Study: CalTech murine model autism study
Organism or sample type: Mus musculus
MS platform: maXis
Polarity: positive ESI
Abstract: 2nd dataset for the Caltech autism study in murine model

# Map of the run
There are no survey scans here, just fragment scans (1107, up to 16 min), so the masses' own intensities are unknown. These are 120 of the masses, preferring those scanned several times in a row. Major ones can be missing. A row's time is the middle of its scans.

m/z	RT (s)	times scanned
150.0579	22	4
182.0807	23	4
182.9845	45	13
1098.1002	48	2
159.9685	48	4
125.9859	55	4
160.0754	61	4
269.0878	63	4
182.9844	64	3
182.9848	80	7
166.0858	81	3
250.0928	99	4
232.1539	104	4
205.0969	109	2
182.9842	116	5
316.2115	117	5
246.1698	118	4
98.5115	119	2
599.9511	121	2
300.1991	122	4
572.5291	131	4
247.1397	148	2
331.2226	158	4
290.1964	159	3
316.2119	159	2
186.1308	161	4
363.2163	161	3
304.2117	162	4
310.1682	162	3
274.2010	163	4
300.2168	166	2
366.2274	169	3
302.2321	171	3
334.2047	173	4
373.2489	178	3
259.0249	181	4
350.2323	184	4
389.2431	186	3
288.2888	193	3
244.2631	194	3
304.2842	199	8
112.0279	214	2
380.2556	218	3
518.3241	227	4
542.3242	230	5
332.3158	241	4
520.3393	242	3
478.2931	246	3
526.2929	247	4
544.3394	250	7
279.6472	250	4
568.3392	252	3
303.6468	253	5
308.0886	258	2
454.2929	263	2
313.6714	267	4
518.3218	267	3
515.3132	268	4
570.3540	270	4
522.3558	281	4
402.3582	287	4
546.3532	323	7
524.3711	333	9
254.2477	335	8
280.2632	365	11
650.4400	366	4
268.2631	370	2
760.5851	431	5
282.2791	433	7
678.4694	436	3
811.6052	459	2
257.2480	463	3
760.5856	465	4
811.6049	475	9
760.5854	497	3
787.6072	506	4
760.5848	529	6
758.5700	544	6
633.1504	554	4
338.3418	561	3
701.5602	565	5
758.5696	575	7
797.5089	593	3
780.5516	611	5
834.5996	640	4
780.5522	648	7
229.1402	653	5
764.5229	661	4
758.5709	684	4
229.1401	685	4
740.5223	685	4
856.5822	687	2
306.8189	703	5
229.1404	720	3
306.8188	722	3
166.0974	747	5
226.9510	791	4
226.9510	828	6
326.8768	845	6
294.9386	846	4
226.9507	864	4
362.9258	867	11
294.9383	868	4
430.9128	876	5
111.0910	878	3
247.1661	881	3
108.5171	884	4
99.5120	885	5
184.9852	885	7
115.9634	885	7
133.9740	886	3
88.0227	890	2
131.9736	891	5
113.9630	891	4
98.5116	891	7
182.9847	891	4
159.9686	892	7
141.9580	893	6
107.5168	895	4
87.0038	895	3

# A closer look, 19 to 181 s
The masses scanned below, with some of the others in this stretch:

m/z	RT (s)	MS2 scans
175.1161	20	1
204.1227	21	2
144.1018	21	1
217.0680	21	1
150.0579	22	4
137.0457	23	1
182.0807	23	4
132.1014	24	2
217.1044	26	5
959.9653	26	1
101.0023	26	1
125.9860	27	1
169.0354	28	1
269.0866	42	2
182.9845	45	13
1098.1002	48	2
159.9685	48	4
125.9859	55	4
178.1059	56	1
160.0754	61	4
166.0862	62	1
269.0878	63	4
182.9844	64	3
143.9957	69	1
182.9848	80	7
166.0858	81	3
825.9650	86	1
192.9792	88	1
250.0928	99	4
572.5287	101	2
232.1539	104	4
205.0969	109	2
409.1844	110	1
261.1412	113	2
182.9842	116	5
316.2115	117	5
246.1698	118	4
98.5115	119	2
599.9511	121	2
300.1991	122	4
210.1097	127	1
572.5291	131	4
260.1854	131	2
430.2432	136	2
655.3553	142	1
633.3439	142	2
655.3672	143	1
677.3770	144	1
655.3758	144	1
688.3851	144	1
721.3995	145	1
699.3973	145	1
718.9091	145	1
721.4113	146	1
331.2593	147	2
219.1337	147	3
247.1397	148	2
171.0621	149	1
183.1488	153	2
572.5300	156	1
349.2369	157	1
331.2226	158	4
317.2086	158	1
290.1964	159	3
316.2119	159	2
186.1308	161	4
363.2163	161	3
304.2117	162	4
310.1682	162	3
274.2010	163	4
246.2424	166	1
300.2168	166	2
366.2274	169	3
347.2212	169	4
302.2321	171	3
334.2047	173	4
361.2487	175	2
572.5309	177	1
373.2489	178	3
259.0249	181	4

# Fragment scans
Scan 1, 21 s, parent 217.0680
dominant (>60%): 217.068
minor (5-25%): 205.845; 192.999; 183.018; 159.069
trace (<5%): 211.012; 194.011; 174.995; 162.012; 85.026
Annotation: Ion formula probably C7H14NaO6+. The call may need more than this one scan.

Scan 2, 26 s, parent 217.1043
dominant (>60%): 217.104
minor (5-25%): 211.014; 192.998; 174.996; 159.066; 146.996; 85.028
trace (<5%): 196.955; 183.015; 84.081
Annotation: No confident match or formula.

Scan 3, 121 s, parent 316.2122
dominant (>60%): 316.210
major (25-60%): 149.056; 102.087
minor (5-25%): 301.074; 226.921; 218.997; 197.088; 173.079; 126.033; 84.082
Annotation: The ion is C16H30NO5+. This scan alone may not settle the call. Some main peaks are unassigned, so the spectrum may be mixed.

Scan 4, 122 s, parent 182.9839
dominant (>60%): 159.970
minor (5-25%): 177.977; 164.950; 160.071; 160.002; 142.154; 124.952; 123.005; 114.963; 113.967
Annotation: Reads as inorganic or metal-containing ion. This scan alone may not settle the call. Confidence 0.75.

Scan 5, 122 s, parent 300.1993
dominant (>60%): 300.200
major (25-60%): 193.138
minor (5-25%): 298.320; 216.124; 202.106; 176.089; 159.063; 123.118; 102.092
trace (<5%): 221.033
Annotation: No confident match or formula.

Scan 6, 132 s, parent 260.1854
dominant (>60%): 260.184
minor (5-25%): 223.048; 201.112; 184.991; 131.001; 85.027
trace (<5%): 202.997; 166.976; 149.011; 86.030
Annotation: Ion formula probably C13H26NO4+.

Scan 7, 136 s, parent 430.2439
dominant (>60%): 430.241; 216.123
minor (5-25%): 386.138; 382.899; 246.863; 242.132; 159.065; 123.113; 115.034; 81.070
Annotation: Ion formula probably C21H36NO8+. Confidence 0.59.
Peaks:
  430.241 precursor
  216.123 C10H18NO4+
  159.065 C7H11O4+
  81.070 C6H9+

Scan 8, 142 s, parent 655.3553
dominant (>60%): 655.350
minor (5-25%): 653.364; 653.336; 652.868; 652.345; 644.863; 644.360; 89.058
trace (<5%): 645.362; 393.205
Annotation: Unassigned.

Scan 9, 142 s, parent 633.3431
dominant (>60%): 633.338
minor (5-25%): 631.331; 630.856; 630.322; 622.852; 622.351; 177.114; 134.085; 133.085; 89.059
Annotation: Not annotated.

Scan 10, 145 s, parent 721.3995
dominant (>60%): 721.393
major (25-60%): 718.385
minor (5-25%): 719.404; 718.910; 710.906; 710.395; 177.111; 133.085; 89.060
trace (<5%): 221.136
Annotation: No annotation.

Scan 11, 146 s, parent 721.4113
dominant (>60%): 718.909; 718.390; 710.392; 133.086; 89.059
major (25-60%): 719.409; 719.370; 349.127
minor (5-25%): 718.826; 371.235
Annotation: Not annotated.

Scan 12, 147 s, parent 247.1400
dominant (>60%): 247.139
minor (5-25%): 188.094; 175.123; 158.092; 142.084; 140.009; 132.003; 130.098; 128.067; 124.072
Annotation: The ion is C9H19N4O4+. This scan alone may not settle the call.

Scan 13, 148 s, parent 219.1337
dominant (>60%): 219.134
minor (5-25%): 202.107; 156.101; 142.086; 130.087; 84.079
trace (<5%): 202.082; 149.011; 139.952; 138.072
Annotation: Likely formula C9H18N2O4 ([M+H]+, ion C9H19N2O4+). Confidence 0.88.
Chance of each structure for C9H18N2O4 [M+H]+:
  N(6)-(2-carboxyethyl)lysine, NC(CCCCNCCC(=O)O)C(=O)O 0.14
  2-[(2S)-2,6-diaminohexanoyl]oxypropanoic acid, CC(OC(=O)C(N)CCCCN)C(=O)O 0.03
  not listed 0.83
Peaks:
  219.134 precursor
  202.107 C9H16NO4+ (loss of NH3)
  156.101 C8H14NO2+ (loss of CH5NO2)
  142.086 C7H12NO2+ (loss of C2H7NO2)
  130.087 C6H12NO2+ (loss of C3H7NO2)
  84.079 C5H10N+ (loss of C4H9NO4)

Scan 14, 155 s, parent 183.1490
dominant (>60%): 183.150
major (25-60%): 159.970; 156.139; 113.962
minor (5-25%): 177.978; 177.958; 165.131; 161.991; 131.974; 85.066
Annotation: Likely formula C10H18N2O ([M+H]+, ion C10H19N2O+).

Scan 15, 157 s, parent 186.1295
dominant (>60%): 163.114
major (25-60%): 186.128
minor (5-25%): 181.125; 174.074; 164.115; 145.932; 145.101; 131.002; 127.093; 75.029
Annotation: No confident match or formula.

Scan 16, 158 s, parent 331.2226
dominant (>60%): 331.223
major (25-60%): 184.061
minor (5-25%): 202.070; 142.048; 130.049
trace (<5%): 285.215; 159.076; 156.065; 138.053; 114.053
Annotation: Likely formula C16H30N2O5 ([M+H]+, ion C16H31N2O5+). Confidence 0.91.
Chance of each structure for C16H30N2O5 [M+H]+:
  CCCCC(CC)COC(=O)CCNC(CCC(N)=O)C(=O)O (in silico) 0.10
  CCCCCCCCOC(=O)CCNC(CCC(N)=O)C(=O)O (in silico) 0.03
  not listed 0.87
Peaks:
  331.223 precursor
  285.215 C15H29N2O3+ (loss of CH2O2)
  202.070 C8H12NO5+ (loss of C8H19N)
  159.076 C6H11N2O3+ (loss of C10H20O2)
  156.065 C7H10NO3+ (loss of C9H21NO2)
  142.048 C6H8NO3+ (loss of C10H23NO2)
  138.053 C7H8NO2+
  130.049 C5H8NO3+

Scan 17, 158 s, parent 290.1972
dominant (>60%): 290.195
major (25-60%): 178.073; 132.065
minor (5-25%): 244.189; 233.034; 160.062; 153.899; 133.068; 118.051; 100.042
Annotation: Ion formula probably C14H28NO5+.

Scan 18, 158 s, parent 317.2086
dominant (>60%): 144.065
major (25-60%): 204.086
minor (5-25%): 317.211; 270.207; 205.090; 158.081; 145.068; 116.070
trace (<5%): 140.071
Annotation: Tentative formulas, best first: C15H29N2O5+, score 0.11.

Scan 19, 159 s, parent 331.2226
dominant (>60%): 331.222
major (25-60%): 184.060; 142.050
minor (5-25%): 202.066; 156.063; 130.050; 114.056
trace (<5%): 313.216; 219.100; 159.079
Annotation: The ion is C16H31N2O5+. This scan alone may not settle the call.

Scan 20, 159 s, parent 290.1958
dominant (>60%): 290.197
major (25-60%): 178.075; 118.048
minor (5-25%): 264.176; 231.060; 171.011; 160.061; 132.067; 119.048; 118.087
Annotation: Likely formula C14H27NO5 ([M+H]+, ion C14H28NO5+).

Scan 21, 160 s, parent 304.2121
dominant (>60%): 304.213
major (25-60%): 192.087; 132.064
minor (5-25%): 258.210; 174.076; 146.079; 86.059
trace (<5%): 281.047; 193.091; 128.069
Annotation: Not annotated.

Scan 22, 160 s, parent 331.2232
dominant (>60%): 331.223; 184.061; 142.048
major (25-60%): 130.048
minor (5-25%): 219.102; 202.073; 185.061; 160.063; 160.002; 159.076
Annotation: The ion is C16H31N2O5+. This scan alone may not settle the call.

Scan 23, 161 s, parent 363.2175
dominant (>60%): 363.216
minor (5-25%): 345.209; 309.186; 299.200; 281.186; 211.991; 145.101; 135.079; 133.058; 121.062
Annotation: Likely formula C21H30O5 ([M+H]+, ion C21H31O5+).

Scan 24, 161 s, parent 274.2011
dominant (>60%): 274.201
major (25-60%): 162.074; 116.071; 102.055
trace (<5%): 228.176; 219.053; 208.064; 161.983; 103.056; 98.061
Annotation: Likely formula C14H27NO4 ([M+H]+, ion C14H28NO4+). Confidence 0.74. Class: Carboxylic acids and derivatives. This scan alone may not settle the call.
Peaks:
  274.201 precursor
  116.071 C5H10NO2+ (loss of C9H18O2)
  102.055 C4H8NO2+ (loss of C10H20O2)
  98.061 C5H8NO+ (loss of C9H20O3)

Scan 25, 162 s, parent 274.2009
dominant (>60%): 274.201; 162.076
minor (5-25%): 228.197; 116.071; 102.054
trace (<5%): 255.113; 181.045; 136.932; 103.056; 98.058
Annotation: Likely formula C14H27NO4 ([M+H]+, ion C14H28NO4+). Confidence 0.74. Class: Carboxylic acids and derivatives. This scan alone may not settle the call.
Peaks:
  274.201 precursor
  228.197 C13H26NO2+ (loss of CH2O2)
  162.076 C6H12NO4+ (loss of C8H16)
  116.071 C5H10NO2+ (loss of C9H18O2)
  102.054 C4H8NO2+ (loss of C10H20O2)

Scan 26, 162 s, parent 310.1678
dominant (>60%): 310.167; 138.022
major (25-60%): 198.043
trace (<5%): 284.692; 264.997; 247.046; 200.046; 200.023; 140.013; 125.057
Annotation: Tentative formulas, best first: C16H25ClN3O+, score 0.25; C13H28NO5S+, score 0.23.

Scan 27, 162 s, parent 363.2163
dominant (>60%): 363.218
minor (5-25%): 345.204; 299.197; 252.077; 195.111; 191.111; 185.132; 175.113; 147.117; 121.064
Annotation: Likely formula C21H30O5 ([M+H]+, ion C21H31O5+).

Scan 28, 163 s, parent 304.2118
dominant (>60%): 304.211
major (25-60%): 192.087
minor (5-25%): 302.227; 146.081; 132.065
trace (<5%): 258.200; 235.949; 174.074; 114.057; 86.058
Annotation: Unassigned.

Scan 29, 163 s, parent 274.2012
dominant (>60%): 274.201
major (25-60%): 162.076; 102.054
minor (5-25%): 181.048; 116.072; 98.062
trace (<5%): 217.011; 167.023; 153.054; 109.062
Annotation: Likely formula C14H27NO4 ([M+H]+, ion C14H28NO4+). Confidence 0.74. Class: Carboxylic acids and derivatives. This scan alone may not settle the call.
Peaks:
  274.201 precursor
  162.076 C6H12NO4+ (loss of C8H16)
  102.054 C4H8NO2+ (loss of C10H20O2)

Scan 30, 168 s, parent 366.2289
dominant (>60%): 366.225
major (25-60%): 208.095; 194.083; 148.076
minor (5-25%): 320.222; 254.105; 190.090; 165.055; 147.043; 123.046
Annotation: The ion is C20H32NO5+. This scan alone may not settle the call. Confidence 0.90.
Peaks:
  366.225 precursor
  320.222 C19H30NO3+ (loss of CH2O2)
  208.095 C11H14NO3+ (loss of C9H18O2)
  165.055 C9H9O3+
  148.076 C9H10NO+
  147.043 C9H7O2+

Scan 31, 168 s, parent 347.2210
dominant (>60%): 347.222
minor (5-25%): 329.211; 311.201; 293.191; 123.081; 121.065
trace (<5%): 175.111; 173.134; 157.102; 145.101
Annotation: Likely Corticosterone, CC12CCC(=O)C=C1CCC1C2C(O)CC2(C)C(C(=O)CO)CCC12 (C21H30O4, [M+H]+). Confidence 0.77. Class: Steroids and steroid derivatives.
Chance of each structure for C21H30O4 [M+H]+:
  Corticosterone, CC12CCC(=O)C=C1CCC1C2C(O)CC2(C)C(C(=O)CO)CCC12 0.77
  CC12CCC(=O)C=C1CC(O)C1C2CCC2(C)C(C(=O)CO)CCC12 0.03
  CC(=O)C1CCC2(O)C3CCC4=CC(=O)CCC4(C)C3C(O)CC12C 0.03
  not listed 0.17
Peaks:
  347.222 precursor
  329.211 C21H29O3+ (loss of H2O)
  311.201 C21H27O2+ (loss of 2 H2O)
  293.191 C21H25O+ (loss of 3 H2O)
  175.111 C12H15O+ (loss of C9H16O3)
  157.102 C12H13+ (loss of C9H18O4)
  145.101 C11H13+
  123.081 C8H11O+
  121.065 C8H9O+

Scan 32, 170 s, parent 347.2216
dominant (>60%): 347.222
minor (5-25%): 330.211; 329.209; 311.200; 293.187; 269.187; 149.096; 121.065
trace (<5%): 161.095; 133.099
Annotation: Likely Corticosterone, CC12CCC(=O)C=C1CCC1C2C(O)CC2(C)C(C(=O)CO)CCC12 (C21H30O4, [M+H]+). Confidence 0.73. Class: Steroids and steroid derivatives.
Chance of each structure for C21H30O4 [M+H]+:
  Corticosterone, CC12CCC(=O)C=C1CCC1C2C(O)CC2(C)C(C(=O)CO)CCC12 0.73
  21-Deoxycortisol, CC(=O)C1(O)CCC2C3CCC4=CC(=O)CCC4(C)C3C(O)CC21C 0.10
  11alpha,15alpha-Dihydroxypregn-4-ene-3,20-dione, CC(=O)C1CC(O)C2C3CCC4=CC(=O)CCC4(C)C3C(O)CC12C 0.04
  not listed 0.13
Peaks:
  347.222 precursor
  329.209 C21H29O3+ (loss of H2O)
  311.200 C21H27O2+ (loss of 2 H2O)
  161.095 C11H13O+ (loss of C10H18O3)
  149.096 C10H13O+ (loss of C11H18O3)
  121.065 C8H9O+

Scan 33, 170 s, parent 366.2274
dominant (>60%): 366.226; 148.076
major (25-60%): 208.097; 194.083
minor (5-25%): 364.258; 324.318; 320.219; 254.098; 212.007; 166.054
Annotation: The ion is C20H32NO5+.

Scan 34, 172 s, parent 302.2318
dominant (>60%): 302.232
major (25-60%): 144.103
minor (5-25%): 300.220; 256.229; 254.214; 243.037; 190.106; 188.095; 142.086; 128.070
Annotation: Ion formula probably C16H32NO4+. This scan alone may not settle the call.

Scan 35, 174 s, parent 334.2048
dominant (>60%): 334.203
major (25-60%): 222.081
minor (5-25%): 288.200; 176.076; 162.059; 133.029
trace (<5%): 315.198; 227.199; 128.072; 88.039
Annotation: The ion is C16H32NO4S+. This scan alone may not settle the call.

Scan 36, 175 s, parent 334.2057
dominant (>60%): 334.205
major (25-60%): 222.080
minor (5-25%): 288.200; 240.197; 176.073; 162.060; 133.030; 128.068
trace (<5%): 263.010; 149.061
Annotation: Likely formula C16H31NO4S ([M+H]+, ion C16H32NO4S+). Confidence 0.90. Class: Carboxylic acids and derivatives. This scan alone may not settle the call.
Peaks:
  334.205 precursor
  288.200 C15H30NO2S+ (loss of CH2O2)
  240.197 C14H26NO2+ (loss of C2H6O2S)
  222.080 C8H16NO4S+ (loss of C8H16)
  176.073 C7H14NO2S+ (loss of C9H18O2)

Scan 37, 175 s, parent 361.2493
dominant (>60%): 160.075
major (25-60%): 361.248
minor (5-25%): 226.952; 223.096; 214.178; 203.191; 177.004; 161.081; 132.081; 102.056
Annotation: Likely formula C21H32N2O3 ([M+H]+, ion C21H33N2O3+). This scan alone may not settle the call. Confidence 0.87.
Peaks:
  361.248 precursor
  214.178 C12H24NO2+ (loss of C9H9NO)
  160.075 C10H10NO+
  132.081 C9H10N+

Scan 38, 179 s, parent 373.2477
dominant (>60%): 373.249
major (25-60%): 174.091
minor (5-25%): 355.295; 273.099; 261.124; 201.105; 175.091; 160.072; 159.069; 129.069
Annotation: Likely formula C22H32N2O3 ([M+H]+, ion C22H33N2O3+).

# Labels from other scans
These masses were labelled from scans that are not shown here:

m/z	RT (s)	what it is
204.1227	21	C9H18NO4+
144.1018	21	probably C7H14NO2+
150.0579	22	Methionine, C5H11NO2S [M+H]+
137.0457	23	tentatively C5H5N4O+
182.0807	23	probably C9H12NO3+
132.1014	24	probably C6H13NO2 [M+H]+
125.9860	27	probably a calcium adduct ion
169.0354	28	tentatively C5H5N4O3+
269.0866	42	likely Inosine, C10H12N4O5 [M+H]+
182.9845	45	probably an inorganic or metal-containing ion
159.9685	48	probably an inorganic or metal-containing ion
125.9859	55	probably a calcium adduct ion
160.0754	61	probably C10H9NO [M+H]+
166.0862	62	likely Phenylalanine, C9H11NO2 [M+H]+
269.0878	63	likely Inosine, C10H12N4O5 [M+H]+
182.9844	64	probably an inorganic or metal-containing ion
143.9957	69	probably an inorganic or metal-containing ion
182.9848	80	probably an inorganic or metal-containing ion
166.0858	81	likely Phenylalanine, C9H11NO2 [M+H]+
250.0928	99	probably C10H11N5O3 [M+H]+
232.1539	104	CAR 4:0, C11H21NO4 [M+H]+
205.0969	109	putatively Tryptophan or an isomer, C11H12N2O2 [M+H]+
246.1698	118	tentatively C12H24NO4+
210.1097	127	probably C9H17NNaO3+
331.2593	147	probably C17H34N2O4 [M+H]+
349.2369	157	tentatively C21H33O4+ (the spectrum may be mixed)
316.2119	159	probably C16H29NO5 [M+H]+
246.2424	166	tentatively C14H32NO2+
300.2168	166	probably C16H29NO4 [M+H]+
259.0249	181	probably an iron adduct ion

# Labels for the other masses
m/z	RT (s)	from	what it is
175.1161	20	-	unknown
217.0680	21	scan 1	tentatively C7H14NaO6+
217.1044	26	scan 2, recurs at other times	unknown (perhaps background, or a peak's tail)
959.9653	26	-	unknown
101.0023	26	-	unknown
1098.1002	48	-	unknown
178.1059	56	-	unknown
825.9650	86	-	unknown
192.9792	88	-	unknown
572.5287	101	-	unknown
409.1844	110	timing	probably [2M+H]+ of the molecule that gives 205.0969 (putatively Tryptophan or an isomer)
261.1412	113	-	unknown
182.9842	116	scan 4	probably an inorganic or metal-containing ion
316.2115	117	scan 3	probably C16H30NO5+ (the spectrum may be mixed)
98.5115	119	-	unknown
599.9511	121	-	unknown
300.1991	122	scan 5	unknown
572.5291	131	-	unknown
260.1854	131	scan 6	tentatively C13H26NO4+
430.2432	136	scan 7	tentatively C21H36NO8+
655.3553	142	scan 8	unknown
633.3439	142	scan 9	unknown
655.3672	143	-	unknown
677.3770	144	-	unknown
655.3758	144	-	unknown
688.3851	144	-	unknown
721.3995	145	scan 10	unknown
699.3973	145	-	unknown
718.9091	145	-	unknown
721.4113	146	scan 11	unknown
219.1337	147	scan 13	probably C9H18N2O4 [M+H]+
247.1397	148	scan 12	probably C9H19N4O4+
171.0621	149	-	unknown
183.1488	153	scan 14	probably C10H18N2O [M+H]+
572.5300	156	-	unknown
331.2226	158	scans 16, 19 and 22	probably C16H30N2O5 [M+H]+
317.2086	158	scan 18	unknown
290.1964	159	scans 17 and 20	probably C14H27NO5 [M+H]+
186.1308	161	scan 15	unknown
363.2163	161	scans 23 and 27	probably C21H30O5 [M+H]+
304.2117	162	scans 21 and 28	unknown
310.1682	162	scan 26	unknown
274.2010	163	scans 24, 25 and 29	probably C14H27NO4 [M+H]+
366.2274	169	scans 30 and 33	probably C20H32NO5+
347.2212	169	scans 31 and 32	likely Corticosterone, C21H30O4 [M+H]+
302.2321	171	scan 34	tentatively C16H32NO4+
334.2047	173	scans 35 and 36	probably C16H31NO4S [M+H]+
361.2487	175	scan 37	probably C21H32N2O3 [M+H]+
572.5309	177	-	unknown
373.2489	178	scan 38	probably C22H32N2O3 [M+H]+

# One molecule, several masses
- At 109 s, 2 masses probably come from one molecule, putatively Tryptophan or an isomer (C11H12N2O2): 205.0969 [M+H]+ and 409.1844 [2M+H]+.